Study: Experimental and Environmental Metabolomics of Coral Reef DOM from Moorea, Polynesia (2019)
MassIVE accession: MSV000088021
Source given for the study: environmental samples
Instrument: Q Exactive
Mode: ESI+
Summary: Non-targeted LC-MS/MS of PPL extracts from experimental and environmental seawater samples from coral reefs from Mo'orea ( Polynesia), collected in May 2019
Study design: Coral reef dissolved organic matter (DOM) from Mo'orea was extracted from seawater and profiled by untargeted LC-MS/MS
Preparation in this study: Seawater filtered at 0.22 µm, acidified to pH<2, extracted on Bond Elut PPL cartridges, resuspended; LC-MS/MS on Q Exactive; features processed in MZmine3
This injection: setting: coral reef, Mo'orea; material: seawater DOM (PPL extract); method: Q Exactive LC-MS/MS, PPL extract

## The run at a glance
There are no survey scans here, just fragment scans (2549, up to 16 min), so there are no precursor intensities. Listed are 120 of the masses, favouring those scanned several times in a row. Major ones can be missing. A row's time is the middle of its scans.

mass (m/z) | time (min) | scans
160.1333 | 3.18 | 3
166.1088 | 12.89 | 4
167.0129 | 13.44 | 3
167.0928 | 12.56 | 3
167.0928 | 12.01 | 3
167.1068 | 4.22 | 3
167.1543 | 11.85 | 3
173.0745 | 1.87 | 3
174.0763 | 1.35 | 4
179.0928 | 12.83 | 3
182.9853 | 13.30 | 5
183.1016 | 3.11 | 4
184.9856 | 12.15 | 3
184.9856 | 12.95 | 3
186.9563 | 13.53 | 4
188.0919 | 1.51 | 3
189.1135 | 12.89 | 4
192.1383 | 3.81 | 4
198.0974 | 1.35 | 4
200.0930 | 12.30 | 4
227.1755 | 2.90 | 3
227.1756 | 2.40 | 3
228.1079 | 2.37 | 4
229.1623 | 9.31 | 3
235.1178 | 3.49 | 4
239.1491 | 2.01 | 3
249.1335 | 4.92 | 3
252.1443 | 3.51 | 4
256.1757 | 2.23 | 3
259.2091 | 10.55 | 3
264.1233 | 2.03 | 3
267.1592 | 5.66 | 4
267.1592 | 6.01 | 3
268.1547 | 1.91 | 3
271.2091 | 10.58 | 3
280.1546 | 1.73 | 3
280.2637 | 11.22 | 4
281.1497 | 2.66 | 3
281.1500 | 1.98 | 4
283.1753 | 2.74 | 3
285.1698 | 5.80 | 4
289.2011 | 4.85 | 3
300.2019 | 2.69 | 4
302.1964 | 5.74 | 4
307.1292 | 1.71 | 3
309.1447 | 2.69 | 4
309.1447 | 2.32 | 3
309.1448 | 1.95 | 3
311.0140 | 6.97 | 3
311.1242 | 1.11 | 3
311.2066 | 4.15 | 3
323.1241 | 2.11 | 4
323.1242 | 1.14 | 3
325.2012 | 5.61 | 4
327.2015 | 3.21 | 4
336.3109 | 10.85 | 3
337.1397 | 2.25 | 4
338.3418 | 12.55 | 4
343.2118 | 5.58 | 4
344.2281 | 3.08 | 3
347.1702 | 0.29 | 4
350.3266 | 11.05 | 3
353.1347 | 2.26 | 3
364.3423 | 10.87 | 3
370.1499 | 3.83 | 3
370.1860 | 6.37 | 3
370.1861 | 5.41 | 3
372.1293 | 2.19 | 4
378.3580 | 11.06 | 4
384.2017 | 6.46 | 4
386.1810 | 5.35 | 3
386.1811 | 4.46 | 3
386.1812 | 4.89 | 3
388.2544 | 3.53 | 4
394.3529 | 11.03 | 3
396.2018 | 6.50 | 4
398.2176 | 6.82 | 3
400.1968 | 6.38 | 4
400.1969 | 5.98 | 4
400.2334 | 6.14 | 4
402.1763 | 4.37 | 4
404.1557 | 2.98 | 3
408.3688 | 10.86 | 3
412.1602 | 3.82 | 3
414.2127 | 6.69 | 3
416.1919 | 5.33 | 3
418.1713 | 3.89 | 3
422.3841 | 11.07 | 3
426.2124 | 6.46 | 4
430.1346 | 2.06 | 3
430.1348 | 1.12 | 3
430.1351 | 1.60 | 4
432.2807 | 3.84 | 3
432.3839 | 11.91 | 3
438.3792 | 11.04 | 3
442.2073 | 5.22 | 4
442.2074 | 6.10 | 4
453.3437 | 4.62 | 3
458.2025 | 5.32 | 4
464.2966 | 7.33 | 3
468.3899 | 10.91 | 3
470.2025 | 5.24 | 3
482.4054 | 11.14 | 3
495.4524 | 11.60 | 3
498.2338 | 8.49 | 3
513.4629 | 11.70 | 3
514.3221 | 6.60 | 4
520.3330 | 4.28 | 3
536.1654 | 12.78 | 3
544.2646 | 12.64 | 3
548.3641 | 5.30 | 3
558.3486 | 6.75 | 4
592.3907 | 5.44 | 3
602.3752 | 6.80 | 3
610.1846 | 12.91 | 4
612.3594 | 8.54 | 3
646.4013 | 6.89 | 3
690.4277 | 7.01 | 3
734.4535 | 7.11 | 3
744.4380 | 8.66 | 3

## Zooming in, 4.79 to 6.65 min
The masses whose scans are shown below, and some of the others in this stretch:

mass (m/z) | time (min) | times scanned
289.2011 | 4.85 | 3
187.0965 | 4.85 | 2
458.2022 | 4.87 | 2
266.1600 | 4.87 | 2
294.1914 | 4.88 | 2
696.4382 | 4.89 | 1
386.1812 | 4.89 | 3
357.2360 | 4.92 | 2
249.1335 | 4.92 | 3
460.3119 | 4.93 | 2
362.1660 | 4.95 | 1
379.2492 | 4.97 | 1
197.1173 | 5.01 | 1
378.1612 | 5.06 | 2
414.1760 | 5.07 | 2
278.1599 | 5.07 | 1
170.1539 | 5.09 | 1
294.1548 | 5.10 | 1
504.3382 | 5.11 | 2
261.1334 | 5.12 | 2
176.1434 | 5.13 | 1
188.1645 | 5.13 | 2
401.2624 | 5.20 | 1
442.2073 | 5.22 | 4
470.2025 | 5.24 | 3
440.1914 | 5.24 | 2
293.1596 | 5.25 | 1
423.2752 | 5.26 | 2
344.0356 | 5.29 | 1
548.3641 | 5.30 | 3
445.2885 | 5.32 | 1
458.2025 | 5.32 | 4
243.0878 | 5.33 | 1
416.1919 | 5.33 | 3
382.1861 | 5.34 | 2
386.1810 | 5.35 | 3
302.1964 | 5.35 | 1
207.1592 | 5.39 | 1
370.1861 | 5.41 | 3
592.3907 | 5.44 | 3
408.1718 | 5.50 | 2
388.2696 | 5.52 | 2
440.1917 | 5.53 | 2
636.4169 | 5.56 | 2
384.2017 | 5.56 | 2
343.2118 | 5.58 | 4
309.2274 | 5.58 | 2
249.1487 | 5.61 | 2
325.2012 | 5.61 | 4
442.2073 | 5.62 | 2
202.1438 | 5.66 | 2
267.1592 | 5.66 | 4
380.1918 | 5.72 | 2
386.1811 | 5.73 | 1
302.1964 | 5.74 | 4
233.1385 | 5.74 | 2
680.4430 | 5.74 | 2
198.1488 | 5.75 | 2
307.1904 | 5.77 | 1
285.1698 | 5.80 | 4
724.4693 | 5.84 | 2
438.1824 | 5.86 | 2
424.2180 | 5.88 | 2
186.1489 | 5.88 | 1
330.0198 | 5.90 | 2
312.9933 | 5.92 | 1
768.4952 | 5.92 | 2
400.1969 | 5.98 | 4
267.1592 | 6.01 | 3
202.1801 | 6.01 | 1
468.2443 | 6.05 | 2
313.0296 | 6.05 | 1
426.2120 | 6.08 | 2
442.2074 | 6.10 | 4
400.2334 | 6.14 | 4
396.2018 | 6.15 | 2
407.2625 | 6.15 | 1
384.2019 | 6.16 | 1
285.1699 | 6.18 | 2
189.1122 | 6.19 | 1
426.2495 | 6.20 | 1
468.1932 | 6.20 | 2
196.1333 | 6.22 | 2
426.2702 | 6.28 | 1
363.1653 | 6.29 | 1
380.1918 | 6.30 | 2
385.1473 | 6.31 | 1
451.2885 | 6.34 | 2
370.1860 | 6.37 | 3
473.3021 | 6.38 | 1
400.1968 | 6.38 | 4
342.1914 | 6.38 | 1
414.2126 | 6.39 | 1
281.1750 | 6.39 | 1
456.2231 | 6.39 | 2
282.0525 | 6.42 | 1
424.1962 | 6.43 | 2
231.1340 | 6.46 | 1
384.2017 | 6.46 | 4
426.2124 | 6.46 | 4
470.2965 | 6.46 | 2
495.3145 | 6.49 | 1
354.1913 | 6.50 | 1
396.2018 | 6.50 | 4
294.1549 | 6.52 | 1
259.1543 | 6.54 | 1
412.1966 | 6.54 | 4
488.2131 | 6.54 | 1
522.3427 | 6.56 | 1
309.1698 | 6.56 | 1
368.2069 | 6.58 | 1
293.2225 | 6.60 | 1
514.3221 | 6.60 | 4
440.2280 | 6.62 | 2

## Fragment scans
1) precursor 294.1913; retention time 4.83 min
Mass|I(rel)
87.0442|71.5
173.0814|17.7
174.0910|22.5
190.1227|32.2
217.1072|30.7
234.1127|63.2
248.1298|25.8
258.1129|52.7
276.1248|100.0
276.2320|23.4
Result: Ion formula probably C13H28NO6+. This scan alone may not settle the call.

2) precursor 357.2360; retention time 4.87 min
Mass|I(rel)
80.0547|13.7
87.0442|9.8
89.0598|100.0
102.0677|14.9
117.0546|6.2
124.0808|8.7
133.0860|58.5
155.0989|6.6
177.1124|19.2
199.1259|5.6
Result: Low-mass fragments fit 133.0860 C6H13O3+, 117.0546 C5H9O3+, 89.0598 C4H9O2+, 87.0442 C4H7O2+.

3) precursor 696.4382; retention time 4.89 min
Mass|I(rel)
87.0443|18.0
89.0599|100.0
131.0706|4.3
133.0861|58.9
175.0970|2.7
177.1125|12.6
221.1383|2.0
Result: Likely HO-PEG15-OH, OCCOCCOCCOCCOCCOCCOCCOCCOCCOCCOCCOCCOCCOCCOCCO (C30H62O16, [M+NH4]+).
Candidates for C30H62O16 [M+NH4]+, with the chance of each: HO-PEG15-OH, OCCOCCOCCOCCOCCOCCOCCOCCOCCOCCOCCOCCOCCOCCOCCO: 89%; other: 11%
Peak assignments: 87.0443: C4H7O2+; 89.0599: C4H9O2+ (piece *CCOCCO); 131.0706: C6H11O3+; 133.0861: C6H13O3+ (piece *CCOCCOCCO); 177.1125: C8H17O4+ (piece *CCOCCOCCOCCO)

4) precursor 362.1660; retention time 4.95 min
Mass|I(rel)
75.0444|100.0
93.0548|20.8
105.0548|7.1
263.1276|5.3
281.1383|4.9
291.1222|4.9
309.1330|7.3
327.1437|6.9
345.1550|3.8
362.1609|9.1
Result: Likely formula C12H24O11 ([M+NH4]+, ion C12H28NO11+).
Peak assignments: 75.0444: C3H7O2+; 93.0548: C3H9O3+; 105.0548: C4H9O3+

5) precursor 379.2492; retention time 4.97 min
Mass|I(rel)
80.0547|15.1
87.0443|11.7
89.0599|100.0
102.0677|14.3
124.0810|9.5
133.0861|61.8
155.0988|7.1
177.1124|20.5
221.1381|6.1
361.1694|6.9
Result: Ion formula probably C22H35O5+.
Peak assignments: 87.0443: C4H7O2+

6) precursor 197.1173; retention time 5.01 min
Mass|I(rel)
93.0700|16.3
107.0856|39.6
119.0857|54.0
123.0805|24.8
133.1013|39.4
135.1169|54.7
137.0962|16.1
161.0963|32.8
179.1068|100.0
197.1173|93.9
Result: [M+H]+, C11H16O3, CC1(C)CC(O)CC2(C)OC(=O)C=C12, Loliolide [level 2].
Peak assignments: 93.0700: C7H9+ (loss of C4H8O3); 107.0856: C8H11+ (loss of C3H6O3); 119.0857: C9H11+ (loss of C2H6O3); 123.0805: C8H11O+ (loss of C3H6O2); 133.1013: C10H13+ (loss of CH2O2 + H2O); 135.1169: C10H15+ (loss of CH2O3); 137.0962: C9H13O+ (loss of C2H4O2); 161.0963: C11H13O+ (loss of 2 H2O); 179.1068: C11H15O2+ (loss of H2O); 197.1173: C11H17O3+ precursor

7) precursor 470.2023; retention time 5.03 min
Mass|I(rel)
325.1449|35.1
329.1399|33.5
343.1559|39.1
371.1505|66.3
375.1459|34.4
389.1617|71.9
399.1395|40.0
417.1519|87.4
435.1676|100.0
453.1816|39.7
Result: Ion formula C22H32NO10+; adduct and structure open.

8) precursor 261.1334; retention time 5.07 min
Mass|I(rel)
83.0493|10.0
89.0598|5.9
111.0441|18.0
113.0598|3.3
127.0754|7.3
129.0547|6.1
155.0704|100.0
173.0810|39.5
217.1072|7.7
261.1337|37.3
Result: Likely magnesium adduct ion: MgC12H19N3O2+.

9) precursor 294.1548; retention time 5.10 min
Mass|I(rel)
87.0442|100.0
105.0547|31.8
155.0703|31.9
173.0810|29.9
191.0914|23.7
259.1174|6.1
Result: Tentatively 3R-[3R-(3R-Hydroxybutyryloxy)-butyryloxy)buteric acid, CC(O)CC(=O)OC(C)CC(=O)OC(C)CC(=O)O (C12H20O7, [M+NH4]+). Class: Carboxylic acids and derivatives.
Candidates for C12H20O7 [M+NH4]+, with the chance of each: 3R-[3R-(3R-Hydroxybutyryloxy)-butyryloxy)buteric acid, CC(O)CC(=O)OC(C)CC(=O)OC(C)CC(=O)O: 70%; other: 30%
Peak assignments: 87.0442: C4H7O2+; 105.0547: C4H9O3+ (loss of C8H15NO4); 155.0703: C8H11O3+; 173.0810: C8H13O4+ (loss of C4H11NO3); 191.0914: C8H15O5+ (loss of C4H9NO2); 259.1174: C12H19O6+ (loss of H2O + NH3)

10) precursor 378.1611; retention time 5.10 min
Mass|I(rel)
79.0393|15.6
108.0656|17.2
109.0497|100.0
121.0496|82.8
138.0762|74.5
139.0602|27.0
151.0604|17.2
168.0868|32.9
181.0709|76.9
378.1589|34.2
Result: Low-mass fragments fit 151.0604 C5H11O5+, 121.0496 C4H9O4+, 109.0497 C3H9O4+, 108.0656 C3H10NO3+, 79.0393 C2H7O3+.

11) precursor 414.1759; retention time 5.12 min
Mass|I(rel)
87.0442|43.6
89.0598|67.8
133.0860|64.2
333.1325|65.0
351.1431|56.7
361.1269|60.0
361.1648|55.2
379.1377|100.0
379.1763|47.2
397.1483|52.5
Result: Likely formula C19H24O9 ([M+NH4]+, ion C19H28NO9+).
Peak assignments: 87.0442: C4H7O2+; 89.0598: C4H9O2+; 133.0860: C6H13O3+; 333.1325: C18H21O6+; 351.1431: C18H23O7+ (loss of CH5NO2)

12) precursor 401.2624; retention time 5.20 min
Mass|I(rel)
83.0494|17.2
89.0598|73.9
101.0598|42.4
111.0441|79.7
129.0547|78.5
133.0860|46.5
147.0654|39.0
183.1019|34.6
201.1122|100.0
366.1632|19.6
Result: Low-mass fragments fit 147.0654 C6H11O4+, 133.0860 C6H13O3+, 129.0547 C6H9O3+, 111.0441 C6H7O2+, 101.0598 C5H9O2+, 89.0598 C4H9O2+, 83.0494 C5H7O+.

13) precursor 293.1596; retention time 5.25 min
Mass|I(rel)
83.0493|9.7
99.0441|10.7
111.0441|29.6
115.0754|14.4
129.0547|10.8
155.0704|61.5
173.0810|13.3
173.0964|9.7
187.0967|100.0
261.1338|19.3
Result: Likely formula C13H24O7 ([M+H]+, ion C13H25O7+).
Peak assignments: 83.0493: C5H7O+; 99.0441: C5H7O2+ (loss of C8H18O5); 111.0441: C6H7O2+; 115.0754: C6H11O2+ (loss of C7H14O5); 129.0547: C6H9O3+ (loss of C7H16O4); 155.0704: C8H11O3+; 173.0810: C8H13O4+ (loss of C5H12O3); 173.0964: C12H13O+; 187.0967: C9H15O4+ (loss of C4H10O3); 261.1338: C12H21O6+ (loss of CH4O)

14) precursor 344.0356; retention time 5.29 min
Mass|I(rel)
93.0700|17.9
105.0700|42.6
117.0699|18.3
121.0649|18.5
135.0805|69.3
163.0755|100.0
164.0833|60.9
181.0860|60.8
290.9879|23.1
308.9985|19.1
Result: Precursor loses H2O + NH3 to 308.9985. Low-mass fragments fit 135.0805 C9H11O+, 121.0649 C8H9O+, 117.0699 C9H9+, 105.0700 C8H9+, 93.0700 C7H9+.

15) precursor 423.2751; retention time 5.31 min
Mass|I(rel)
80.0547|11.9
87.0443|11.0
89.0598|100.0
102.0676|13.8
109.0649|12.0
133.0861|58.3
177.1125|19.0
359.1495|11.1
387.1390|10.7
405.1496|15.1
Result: Low-mass fragments fit 133.0861 C6H13O3+, 109.0649 C7H9O+, 89.0598 C4H9O2+, 87.0443 C4H7O2+. Formula candidates: C24H39O6+ 0.25.

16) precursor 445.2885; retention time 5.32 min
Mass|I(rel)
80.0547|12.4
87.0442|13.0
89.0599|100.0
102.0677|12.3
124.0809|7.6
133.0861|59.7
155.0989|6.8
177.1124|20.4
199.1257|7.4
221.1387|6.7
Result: Low-mass fragments fit 133.0861 C6H13O3+, 89.0599 C4H9O2+, 87.0442 C4H7O2+.

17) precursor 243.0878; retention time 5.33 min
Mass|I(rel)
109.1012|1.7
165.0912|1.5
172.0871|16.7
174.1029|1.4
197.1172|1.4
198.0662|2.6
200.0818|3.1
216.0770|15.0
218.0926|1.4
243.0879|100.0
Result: [M+H]+ of C12H10N4O2; probably lumichrome, Cc1cc2nc3[nH]c(=O)[nH]c(=O)c3nc2cc1C or a near isomer. Class: Pteridines and derivatives.
Peak assignments: 172.0871: C10H10N3+ (loss of C2HNO2); 198.0662: C11H8N3O+ (loss of CH3NO); 200.0818: C11H10N3O+ (loss of HNCO); 216.0770: C11H10N3O2+ (loss of HCN); 243.0879: C12H11N4O2+ precursor

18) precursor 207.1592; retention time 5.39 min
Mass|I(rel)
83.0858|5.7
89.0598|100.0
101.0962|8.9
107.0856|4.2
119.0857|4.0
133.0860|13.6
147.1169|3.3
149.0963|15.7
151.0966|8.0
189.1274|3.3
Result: [M+H]+ of C10H22O4; probably Triethylene glycol monobutyl ether, CCCCOCCOCCOCCO or a near isomer. Class: Organooxygen compounds.
Candidates for C10H22O4 [M+H]+, with the chance of each: Triethylene glycol monobutyl ether, CCCCOCCOCCOCCO: 18%; other: 82%
Peak assignments: 83.0858: C6H11+; 89.0598: C4H9O2+ (loss of C6H14O2); 101.0962: C6H13O+ (loss of C4H10O3); 107.0856: C8H11+; 133.0860: C6H13O3+ (loss of C4H10O); 151.0966: C6H15O4+ (loss of C4H8)

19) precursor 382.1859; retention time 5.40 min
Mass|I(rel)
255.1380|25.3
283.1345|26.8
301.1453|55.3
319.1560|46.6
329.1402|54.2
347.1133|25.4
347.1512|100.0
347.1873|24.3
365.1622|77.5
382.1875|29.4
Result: Ion formula C19H28NO7+; adduct and structure open. This scan alone may not settle the call.

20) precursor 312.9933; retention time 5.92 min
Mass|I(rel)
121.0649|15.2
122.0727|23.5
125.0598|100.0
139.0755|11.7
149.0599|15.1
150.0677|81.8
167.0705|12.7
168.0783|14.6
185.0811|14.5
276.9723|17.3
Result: Precursor loses 2 H2O to 276.9723. Formula candidates: C10H10BrN4O3+ 0.12.

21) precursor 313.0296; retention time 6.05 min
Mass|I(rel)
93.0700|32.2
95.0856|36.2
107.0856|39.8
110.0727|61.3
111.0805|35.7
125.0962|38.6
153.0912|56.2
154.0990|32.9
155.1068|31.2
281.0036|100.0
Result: Precursor loses CH4O to 281.0036. Low-mass fragments fit 111.0805 C7H11O+, 107.0856 C8H11+, 95.0856 C7H11+, 93.0700 C7H9+. Formula candidates: C11H14BrN4O2+ 0.39.

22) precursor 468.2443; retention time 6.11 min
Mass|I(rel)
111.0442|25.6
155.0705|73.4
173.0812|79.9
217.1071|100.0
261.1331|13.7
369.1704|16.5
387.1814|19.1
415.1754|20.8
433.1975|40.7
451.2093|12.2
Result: Ion formula probably C20H38NO11+. This ion alone may not settle the call.
Peak assignments: 111.0442: C6H7O2+; 155.0705: C8H11O3+; 173.0812: C8H13O4+; 217.1071: C10H17O5+; 261.1331: C12H21O6+

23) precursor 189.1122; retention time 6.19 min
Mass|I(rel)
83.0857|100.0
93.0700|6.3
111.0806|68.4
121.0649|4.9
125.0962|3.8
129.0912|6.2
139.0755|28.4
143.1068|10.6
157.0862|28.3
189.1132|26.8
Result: Tentatively Suberic acid monomethyl ester, COC(=O)CCCCCCC(=O)O (C9H16O4, [M+H]+).
Candidates for C9H16O4 [M+H]+, with the chance of each: Suberic acid monomethyl ester, COC(=O)CCCCCCC(=O)O: 58%; Azelaic acid, O=C(O)CCCCCCCC(=O)O: 10%; other: 32%
Peak assignments: 83.0857: C6H11+ (loss of C3H6O4); 93.0700: C7H9+; 111.0806: C7H11O+ (loss of C2H6O3); 121.0649: C8H9O+; 129.0912: C7H13O2+ (loss of C2H4O2); 139.0755: C8H11O2+; 143.1068: C8H15O2+ (loss of CH2O2); 157.0862: C8H13O3+ (loss of CH4O); 189.1132: C9H17O4+ precursor

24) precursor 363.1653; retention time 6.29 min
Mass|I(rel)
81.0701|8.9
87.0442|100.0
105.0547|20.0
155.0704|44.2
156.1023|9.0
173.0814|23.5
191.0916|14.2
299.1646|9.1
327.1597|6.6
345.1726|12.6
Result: Likely formula C16H26O9 ([M+H]+, ion C16H27O9+).
Candidates for C16H26O9 [M+H]+, with the chance of each: CC(O)CC(=O)OC(C)CC(=O)OC(C)CC(=O)OC(C)CC(=O)O: 50%; other: 50%
Peak assignments: 81.0701: C6H9+; 87.0442: C4H7O2+; 105.0547: C4H9O3+; 155.0704: C8H11O3+; 173.0814: C8H13O4+ (loss of C8H14O5); 191.0916: C8H15O5+ (loss of C8H12O4)

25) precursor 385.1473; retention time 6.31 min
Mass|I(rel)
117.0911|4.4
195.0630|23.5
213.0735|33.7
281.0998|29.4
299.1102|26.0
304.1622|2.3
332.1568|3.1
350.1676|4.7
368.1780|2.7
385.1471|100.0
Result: Appears at about the same time as scan 24, and together they fit one molecule, C16H26O9, as [M+H]+ there and [M+Na]+ here. So this ion is probably C16H26NaO9+.
Candidates for C16H26O9 [M+Na]+, with the chance of each: CC(O)CC(=O)OC(C)CC(=O)OC(C)CC(=O)OC(C)CC(=O)O: 46%; CCC(O)C(=O)OC(CC)C(=O)OC(CC)C(=O)OC(CC)C(=O)O: 4%; other: 50%
Peak assignments: 117.0911: C6H13O2+; 195.0630: C8H12NaO4+ (loss of C8H14O5); 213.0735: C8H14NaO5+ (loss of C8H12O4); 281.0998: C12H18NaO6+ (loss of C4H8O3); 299.1102: C12H20NaO7+ (loss of C4H6O2); 385.1471: C16H26NaO9+ precursor

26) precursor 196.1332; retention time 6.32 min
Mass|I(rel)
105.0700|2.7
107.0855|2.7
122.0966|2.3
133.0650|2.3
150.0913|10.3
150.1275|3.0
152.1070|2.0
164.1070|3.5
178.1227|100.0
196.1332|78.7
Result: Ion formula C11H18NO2+; adduct and structure open.
Peak assignments: 150.0913: C9H12NO+ (loss of C2H6O); 178.1227: C11H16NO+ (loss of H2O); 196.1332: C11H18NO2+ precursor

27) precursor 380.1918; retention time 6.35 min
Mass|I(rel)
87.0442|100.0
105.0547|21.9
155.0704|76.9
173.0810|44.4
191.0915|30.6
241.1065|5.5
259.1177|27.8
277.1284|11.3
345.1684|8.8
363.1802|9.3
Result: Comes out with scan 24, and the two masses fit one molecule, C16H26O9, as [M+H]+ there and [M+NH4]+ here. Likely CC(O)CC(=O)OC(C)CC(=O)OC(C)CC(=O)OC(C)CC(=O)O (C16H26O9, [M+NH4]+).
Candidates for C16H26O9 [M+NH4]+, with the chance of each: CC(O)CC(=O)OC(C)CC(=O)OC(C)CC(=O)OC(C)CC(=O)O: 71%; other: 29%
Peak assignments: 87.0442: C4H7O2+; 105.0547: C4H9O3+; 155.0704: C8H11O3+; 173.0810: C8H13O4+; 191.0915: C8H15O5+ (loss of C8H15NO4); 259.1177: C12H19O6+ (loss of C4H11NO3); 277.1284: C12H21O7+ (loss of C4H9NO2)

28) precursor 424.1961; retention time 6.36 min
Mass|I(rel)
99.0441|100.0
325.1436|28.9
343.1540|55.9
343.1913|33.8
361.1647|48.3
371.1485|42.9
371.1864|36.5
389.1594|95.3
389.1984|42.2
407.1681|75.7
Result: Likely formula C21H26O8 ([M+NH4]+, ion C21H30NO8+).
Peak assignments: 99.0441: C5H7O2+; 325.1436: C20H21O4+; 343.1540: C20H23O5+; 361.1647: C20H25O6+ (loss of CH5NO2); 371.1485: C21H23O6+ (loss of 2 H2O + NH3); 389.1594: C21H25O7+ (loss of H2O + NH3)

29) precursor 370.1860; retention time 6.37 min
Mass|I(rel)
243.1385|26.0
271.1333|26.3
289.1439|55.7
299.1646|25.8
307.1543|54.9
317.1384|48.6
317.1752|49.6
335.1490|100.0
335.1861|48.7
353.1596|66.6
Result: Likely formula C18H24O7 ([M+NH4]+, ion C18H28NO7+).
Peak assignments: 243.1385: C16H19O2+; 271.1333: C17H19O3+; 289.1439: C17H21O4+; 307.1543: C17H23O5+ (loss of CH5NO2); 317.1384: C18H21O5+ (loss of 2 H2O + NH3); 335.1490: C18H23O6+ (loss of H2O + NH3); 353.1596: C18H25O7+ (loss of NH3)

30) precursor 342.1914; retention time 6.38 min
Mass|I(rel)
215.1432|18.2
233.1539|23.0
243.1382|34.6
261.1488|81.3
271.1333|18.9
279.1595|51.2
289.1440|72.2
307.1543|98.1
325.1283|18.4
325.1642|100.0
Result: Likely formula C17H24O6 ([M+NH4]+, ion C17H28NO6+).
Peak assignments: 215.1432: C15H19O+; 233.1539: C15H21O2+ (loss of C2H7NO4); 243.1382: C16H19O2+; 261.1488: C16H21O3+; 271.1333: C17H19O3+; 279.1595: C16H23O4+ (loss of CH5NO2); 289.1440: C17H21O4+ (loss of 2 H2O + NH3); 307.1543: C17H23O5+ (loss of H2O + NH3); 325.1642: C17H25O6+ (loss of NH3)

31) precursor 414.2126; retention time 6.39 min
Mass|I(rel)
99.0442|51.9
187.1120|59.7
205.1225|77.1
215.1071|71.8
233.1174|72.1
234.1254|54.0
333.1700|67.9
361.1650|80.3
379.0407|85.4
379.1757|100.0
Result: Likely formula C20H28O8 ([M+NH4]+, ion C20H32NO8+).
Peak assignments: 99.0442: C5H7O2+; 187.1120: C13H15O+; 205.1225: C13H17O2+; 215.1071: C14H15O2+; 233.1174: C14H17O3+ (loss of C6H15NO5); 234.1254: C14H18O3+•; 333.1700: C19H25O5+; 361.1650: C20H25O6+ (loss of 2 H2O + NH3); 379.1757: C20H27O7+ (loss of H2O + NH3)

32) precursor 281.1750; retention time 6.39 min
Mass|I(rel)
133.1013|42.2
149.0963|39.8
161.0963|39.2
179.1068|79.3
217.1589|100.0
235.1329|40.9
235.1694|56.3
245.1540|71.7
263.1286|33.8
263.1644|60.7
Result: Ion formula C16H25O4+; adduct and structure open.
Peak assignments: 133.1013: C10H13+ (loss of C6H12O4); 149.0963: C10H13O+ (loss of C6H12O3); 161.0963: C11H13O+ (loss of C5H12O3); 179.1068: C11H15O2+ (loss of C5H10O2); 217.1589: C15H21O+ (loss of CH2O2 + H2O); 235.1329: C14H19O3+ (loss of C2H6O); 235.1694: C15H23O2+ (loss of CH2O2); 245.1540: C16H21O2+ (loss of 2 H2O); 263.1644: C16H23O3+ (loss of H2O)

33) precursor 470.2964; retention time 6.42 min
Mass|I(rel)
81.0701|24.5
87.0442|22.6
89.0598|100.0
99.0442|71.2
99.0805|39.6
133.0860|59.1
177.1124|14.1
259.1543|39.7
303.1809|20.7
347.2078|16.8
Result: Likely formula C21H40O10 ([M+NH4]+, ion C21H44NO10+).
Peak assignments: 81.0701: C6H9+; 87.0442: C4H7O2+; 89.0598: C4H9O2+; 99.0442: C5H7O2+; 99.0805: C6H11O+; 133.0860: C6H13O3+; 177.1124: C8H17O4+

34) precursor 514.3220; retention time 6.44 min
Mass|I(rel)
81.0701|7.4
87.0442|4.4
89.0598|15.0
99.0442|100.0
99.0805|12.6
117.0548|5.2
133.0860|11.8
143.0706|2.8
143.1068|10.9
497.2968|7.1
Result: Likely formula C23H44O11 ([M+NH4]+, ion C23H48NO11+).
Peak assignments: 81.0701: C6H9+; 87.0442: C4H7O2+; 89.0598: C4H9O2+; 99.0442: C5H7O2+; 99.0805: C6H11O+; 117.0548: C5H9O3+; 133.0860: C6H13O3+; 143.1068: C8H15O2+; 497.2968: C23H45O11+ (loss of NH3)

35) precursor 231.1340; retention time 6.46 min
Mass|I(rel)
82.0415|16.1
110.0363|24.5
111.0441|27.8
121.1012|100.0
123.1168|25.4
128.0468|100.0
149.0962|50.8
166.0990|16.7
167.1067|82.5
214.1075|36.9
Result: Likely formula C10H15NO4 ([M+NH4]+, ion C10H19N2O4+).
Peak assignments: 110.0363: C6H6O2+•; 111.0441: C6H7O2+ (loss of C4H12N2O2); 121.1012: C9H13+ (loss of CH6N2O4); 123.1168: C9H15+ (loss of CH4N2O4); 214.1075: C10H16NO4+ (loss of NH3)

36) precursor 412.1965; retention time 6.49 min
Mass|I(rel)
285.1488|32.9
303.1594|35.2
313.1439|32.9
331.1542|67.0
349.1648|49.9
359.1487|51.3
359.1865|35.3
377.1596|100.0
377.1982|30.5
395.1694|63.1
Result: Likely formula C20H26O8 ([M+NH4]+, ion C20H30NO8+).
Peak assignments: 285.1488: C18H21O3+; 303.1594: C18H23O4+ (loss of C2H7NO4); 313.1439: C19H21O4+; 331.1542: C19H23O5+; 349.1648: C19H25O6+ (loss of CH5NO2); 359.1487: C20H23O6+ (loss of 2 H2O + NH3); 377.1596: C20H25O7+ (loss of H2O + NH3); 395.1694: C20H27O8+ (loss of NH3)

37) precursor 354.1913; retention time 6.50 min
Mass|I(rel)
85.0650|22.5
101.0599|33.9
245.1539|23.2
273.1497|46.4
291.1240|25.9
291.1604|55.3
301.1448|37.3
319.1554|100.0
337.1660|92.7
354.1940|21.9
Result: Likely formula C18H24O6 ([M+NH4]+, ion C18H28NO6+).
Peak assignments: 85.0650: C5H9O+; 101.0599: C5H9O2+; 245.1539: C16H21O2+ (loss of C2H7NO4); 273.1497: C17H21O3+; 291.1604: C17H23O4+ (loss of CH5NO2); 319.1554: C18H23O5+ (loss of H2O + NH3); 337.1660: C18H25O6+ (loss of NH3); 354.1940: C18H28NO6+ precursor

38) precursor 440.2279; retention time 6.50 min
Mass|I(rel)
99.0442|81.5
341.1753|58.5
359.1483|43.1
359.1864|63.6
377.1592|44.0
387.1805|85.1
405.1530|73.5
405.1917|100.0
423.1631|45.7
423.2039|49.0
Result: Likely formula C22H30O8 ([M+NH4]+, ion C22H34NO8+).
Peak assignments: 99.0442: C5H7O2+; 341.1753: C21H25O4+; 359.1483: C20H23O6+; 359.1864: C21H27O5+; 377.1592: C20H25O7+; 387.1805: C22H27O6+ (loss of 2 H2O + NH3); 405.1917: C22H29O7+ (loss of H2O + NH3)

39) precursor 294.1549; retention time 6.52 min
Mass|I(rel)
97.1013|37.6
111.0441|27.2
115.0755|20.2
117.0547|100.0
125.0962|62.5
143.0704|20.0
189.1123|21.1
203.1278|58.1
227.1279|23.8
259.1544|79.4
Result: Likely formula C12H20O7 ([M+NH4]+, ion C12H24NO7+).
Peak assignments: 97.1013: C7H13+ (loss of C5H11NO7); 111.0441: C6H7O2+; 115.0755: C6H11O2+ (loss of C6H13NO5); 117.0547: C5H9O3+ (loss of C7H15NO4); 125.0962: C8H13O+ (loss of C4H11NO6); 143.0704: C7H11O3+ (loss of C5H13NO4); 189.1123: C9H17O4+ (loss of C3H7NO3); 203.1278: C10H19O4+ (loss of C2H5NO3)

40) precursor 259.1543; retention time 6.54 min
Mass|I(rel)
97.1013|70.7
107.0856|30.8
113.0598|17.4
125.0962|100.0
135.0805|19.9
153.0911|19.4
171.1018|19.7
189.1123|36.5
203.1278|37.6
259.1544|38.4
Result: Ion formula C13H23O5+; adduct and structure open.
Peak assignments: 97.1013: C7H13+ (loss of C6H10O5); 107.0856: C8H11+ (loss of C5H12O5); 113.0598: C6H9O2+ (loss of C7H14O3); 125.0962: C8H13O+ (loss of C5H10O4); 135.0805: C9H11O+; 153.0911: C9H13O2+ (loss of C4H10O3); 171.1018: C9H15O3+ (loss of C4H8O2); 189.1123: C9H17O4+ (loss of C4H6O); 203.1278: C10H19O4+ (loss of C3H4O); 259.1544: C13H23O5+ precursor

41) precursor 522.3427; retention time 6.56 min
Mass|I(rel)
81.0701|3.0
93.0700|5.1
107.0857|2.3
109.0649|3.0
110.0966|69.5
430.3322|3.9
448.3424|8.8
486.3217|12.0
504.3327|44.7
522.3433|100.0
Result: Ion formula C29H48NO7+; adduct and structure open.
Peak assignments: 81.0701: C6H9+; 93.0700: C7H9+; 109.0649: C7H9O+; 110.0966: C7H12N+; 430.3322: C27H44NO3+ (loss of C2H4O4); 448.3424: C27H46NO4+ (loss of C2H2O3); 486.3217: C29H44NO5+ (loss of 2 H2O); 504.3327: C29H46NO6+ (loss of H2O); 522.3433: C29H48NO7+ precursor

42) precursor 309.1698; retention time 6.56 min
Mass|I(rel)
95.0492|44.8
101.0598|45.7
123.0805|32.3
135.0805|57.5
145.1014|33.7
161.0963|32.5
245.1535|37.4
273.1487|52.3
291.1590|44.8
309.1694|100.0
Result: Likely formula C17H24O5 ([M+H]+, ion C17H25O5+).
Peak assignments: 95.0492: C6H7O+; 101.0598: C5H9O2+; 123.0805: C8H11O+ (loss of C9H14O4); 135.0805: C9H11O+ (loss of C8H14O4); 145.1014: C11H13+ (loss of C6H12O5); 161.0963: C11H13O+ (loss of C6H12O4); 245.1535: C16H21O2+ (loss of CH2O2 + H2O); 273.1487: C17H21O3+ (loss of 2 H2O); 291.1590: C17H23O4+ (loss of H2O); 309.1694: C17H25O5+ precursor

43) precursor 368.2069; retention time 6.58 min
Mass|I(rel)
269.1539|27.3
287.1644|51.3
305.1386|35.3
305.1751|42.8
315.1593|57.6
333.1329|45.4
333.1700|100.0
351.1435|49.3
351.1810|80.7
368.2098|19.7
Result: Likely formula C19H26O6 ([M+NH4]+, ion C19H30NO6+).
Peak assignments: 269.1539: C18H21O2+; 287.1644: C18H23O3+; 305.1386: C17H21O5+; 305.1751: C18H25O4+ (loss of CH5NO2); 315.1593: C19H23O4+ (loss of 2 H2O + NH3); 333.1700: C19H25O5+ (loss of H2O + NH3); 351.1810: C19H27O6+ (loss of NH3); 368.2098: C19H30NO6+ precursor

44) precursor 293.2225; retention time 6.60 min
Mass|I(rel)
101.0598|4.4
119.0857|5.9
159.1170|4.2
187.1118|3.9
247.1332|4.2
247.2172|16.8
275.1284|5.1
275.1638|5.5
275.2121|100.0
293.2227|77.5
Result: Ion formula C17H29N2O2+; adduct and structure open.
Peak assignments: 101.0598: C5H9O2+ (loss of C12H20N2); 119.0857: C9H11+ (loss of C8H18N2O2); 159.1170: C12H15+ (loss of C5H14N2O2); 247.2172: C16H27N2+ (loss of CH2O2); 275.2121: C17H27N2O+ (loss of H2O); 293.2227: C17H29N2O2+ precursor

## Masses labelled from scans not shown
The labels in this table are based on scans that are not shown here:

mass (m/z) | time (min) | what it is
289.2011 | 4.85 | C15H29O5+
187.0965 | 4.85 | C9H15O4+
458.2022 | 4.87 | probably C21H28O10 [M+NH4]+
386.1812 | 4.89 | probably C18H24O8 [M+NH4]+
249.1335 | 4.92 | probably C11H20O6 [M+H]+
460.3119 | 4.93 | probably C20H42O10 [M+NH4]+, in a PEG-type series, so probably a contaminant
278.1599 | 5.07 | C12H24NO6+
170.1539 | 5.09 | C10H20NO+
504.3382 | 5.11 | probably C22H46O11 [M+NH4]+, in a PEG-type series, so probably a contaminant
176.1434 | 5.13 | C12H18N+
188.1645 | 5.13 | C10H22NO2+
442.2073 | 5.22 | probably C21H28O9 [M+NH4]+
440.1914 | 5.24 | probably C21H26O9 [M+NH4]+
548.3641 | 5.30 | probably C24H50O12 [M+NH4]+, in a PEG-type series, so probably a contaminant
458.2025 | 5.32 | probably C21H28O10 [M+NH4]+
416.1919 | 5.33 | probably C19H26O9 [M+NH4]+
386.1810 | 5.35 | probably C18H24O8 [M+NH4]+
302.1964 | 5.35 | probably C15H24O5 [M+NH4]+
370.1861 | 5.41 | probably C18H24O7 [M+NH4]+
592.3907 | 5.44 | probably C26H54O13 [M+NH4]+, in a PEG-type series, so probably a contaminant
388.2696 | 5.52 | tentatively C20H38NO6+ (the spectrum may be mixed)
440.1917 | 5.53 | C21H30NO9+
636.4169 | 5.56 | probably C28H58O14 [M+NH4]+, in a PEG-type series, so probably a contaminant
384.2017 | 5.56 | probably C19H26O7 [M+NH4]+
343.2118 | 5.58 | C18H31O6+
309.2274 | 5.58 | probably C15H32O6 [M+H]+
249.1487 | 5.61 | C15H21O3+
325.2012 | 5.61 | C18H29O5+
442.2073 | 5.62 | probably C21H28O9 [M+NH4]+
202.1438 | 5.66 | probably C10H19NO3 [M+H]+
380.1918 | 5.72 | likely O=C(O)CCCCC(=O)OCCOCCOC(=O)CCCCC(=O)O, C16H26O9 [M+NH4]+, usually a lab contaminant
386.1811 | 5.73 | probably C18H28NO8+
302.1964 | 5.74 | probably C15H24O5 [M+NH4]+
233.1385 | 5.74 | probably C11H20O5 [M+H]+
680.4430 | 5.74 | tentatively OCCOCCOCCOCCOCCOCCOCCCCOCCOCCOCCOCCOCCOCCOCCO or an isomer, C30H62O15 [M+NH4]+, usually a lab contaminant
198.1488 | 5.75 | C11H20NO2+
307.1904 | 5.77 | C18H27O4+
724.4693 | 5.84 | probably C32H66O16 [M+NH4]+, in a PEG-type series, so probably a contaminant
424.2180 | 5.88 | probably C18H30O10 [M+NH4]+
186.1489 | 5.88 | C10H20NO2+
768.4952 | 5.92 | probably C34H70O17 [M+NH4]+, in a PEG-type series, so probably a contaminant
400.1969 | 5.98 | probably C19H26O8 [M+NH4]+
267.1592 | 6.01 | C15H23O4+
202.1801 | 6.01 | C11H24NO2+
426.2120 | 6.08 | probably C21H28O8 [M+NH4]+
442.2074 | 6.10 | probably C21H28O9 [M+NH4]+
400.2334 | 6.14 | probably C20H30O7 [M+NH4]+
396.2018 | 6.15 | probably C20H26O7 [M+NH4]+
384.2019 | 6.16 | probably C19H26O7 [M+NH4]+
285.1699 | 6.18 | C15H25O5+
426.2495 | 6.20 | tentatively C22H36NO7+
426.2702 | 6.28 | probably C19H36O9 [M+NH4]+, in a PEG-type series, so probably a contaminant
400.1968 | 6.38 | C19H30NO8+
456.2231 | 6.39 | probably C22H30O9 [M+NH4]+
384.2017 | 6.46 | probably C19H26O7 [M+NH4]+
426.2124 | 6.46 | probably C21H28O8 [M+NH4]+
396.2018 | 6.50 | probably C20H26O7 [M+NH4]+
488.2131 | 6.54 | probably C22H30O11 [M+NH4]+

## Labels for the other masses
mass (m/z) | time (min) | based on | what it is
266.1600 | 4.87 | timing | probably [M+NH4]+ of the molecule that gives 249.1335 (C11H20O6)
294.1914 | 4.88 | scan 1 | tentatively C13H28NO6+
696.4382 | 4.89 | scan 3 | likely HO-PEG15-OH, C30H62O16 [M+NH4]+, usually a lab contaminant
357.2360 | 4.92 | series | probably a PEG-type polymer or detergent, in a series with steps of C2H4O
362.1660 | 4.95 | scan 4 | probably C12H24O11 [M+NH4]+
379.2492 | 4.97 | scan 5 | tentatively C22H35O5+, in a PEG-type series, so probably a contaminant
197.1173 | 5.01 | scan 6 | putatively Loliolide, C11H16O3 [M+H]+
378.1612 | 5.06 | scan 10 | unassigned
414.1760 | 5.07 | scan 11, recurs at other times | probably C19H24O9 [M+NH4]+ (perhaps background, or a peak's tail)
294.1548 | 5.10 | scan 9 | tentatively 3R-[3R-(3R-Hydroxybutyryloxy)-butyryloxy)buteric acid, C12H20O7 [M+NH4]+
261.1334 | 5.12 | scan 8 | probably a magnesium adduct ion
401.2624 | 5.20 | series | probably a PEG-type polymer or detergent, in a series with steps of C2H4O
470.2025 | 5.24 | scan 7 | probably C22H32NO10+
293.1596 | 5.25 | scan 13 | probably C13H24O7 [M+H]+
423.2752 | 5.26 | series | probably a PEG-type polymer or detergent, in a series with steps of C2H4O
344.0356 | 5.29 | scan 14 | unassigned
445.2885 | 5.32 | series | probably a PEG-type polymer or detergent, in a series with steps of C2H4O
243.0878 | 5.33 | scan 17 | likely lumichrome or an isomer, C12H10N4O2 [M+H]+
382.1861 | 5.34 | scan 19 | probably C19H28NO7+
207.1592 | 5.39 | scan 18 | likely Triethylene glycol monobutyl ether or an isomer, C10H22O4 [M+H]+, usually a lab contaminant
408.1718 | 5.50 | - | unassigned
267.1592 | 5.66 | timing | probably [M+H-H2O]+ of the molecule that gives 302.1964 (C15H24O5)
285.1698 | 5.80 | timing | probably [M+H]+ of the molecule that gives 302.1964 (C15H24O5)
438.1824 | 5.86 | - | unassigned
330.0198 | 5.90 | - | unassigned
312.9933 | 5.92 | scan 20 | unassigned
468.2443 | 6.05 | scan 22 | tentatively C20H38NO11+
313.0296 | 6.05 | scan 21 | unassigned
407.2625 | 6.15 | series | probably a PEG-type polymer or detergent, in a series with steps of C2H4O
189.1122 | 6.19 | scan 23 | tentatively Suberic acid monomethyl ester, C9H16O4 [M+H]+
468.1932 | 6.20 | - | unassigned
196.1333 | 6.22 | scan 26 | C11H18NO2+
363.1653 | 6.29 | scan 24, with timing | probably [M+H]+ of the molecule that gives 380.1918 (C16H26O9)
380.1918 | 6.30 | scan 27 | likely CC(O)CC(=O)OC(C)CC(=O)OC(C)CC(=O)OC(C)CC(=O)O, C16H26O9 [M+NH4]+
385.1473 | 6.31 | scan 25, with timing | probably [M+Na]+ of the molecule that gives 380.1918 (C16H26O9)
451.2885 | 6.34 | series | probably a PEG-type polymer or detergent, in a series with steps of C2H4O
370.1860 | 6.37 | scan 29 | probably C18H24O7 [M+NH4]+
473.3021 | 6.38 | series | probably a PEG-type polymer or detergent, in a series with steps of C2H4O
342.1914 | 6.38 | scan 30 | probably C17H24O6 [M+NH4]+
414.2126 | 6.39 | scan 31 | probably C20H28O8 [M+NH4]+
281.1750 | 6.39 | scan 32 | C16H25O4+
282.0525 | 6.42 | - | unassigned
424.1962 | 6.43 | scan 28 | probably C21H26O8 [M+NH4]+
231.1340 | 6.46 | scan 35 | probably C10H15NO4 [M+NH4]+
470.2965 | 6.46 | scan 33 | probably C21H40O10 [M+NH4]+, in a PEG-type series, so probably a contaminant
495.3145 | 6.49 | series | probably a PEG-type polymer or detergent, in a series with steps of C2H4O
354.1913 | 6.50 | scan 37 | probably C18H24O6 [M+NH4]+
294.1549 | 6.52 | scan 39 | probably C12H20O7 [M+NH4]+
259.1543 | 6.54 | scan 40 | C13H23O5+
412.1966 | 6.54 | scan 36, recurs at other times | probably C20H26O8 [M+NH4]+ (perhaps background, or a peak's tail)
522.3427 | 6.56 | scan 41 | C29H48NO7+
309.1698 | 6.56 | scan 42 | probably C17H24O5 [M+H]+
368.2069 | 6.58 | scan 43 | probably C19H26O6 [M+NH4]+
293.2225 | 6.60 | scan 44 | C17H29N2O2+
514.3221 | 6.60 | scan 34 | probably C23H44O11 [M+NH4]+, in a PEG-type series, so probably a contaminant
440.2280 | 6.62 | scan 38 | probably C22H30O8 [M+NH4]+

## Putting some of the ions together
- At 4.92 min, 2 masses probably come from one molecule, C11H20O6: 249.1335 [M+H]+ and 266.1600 [M+NH4]+.
- At 5.74 min, 3 masses probably come from one molecule, C15H24O5: 302.1964 [M+NH4]+, 285.1698 [M+H]+ and 267.1592 [M+H-H2O]+.
- At 6.30 min, 3 masses probably come from one molecule, likely CC(O)CC(=O)OC(C)CC(=O)OC(C)CC(=O)OC(C)CC(=O)O (C16H26O9): 380.1918 [M+NH4]+, 363.1653 [M+H]+ and 385.1473 [M+Na]+.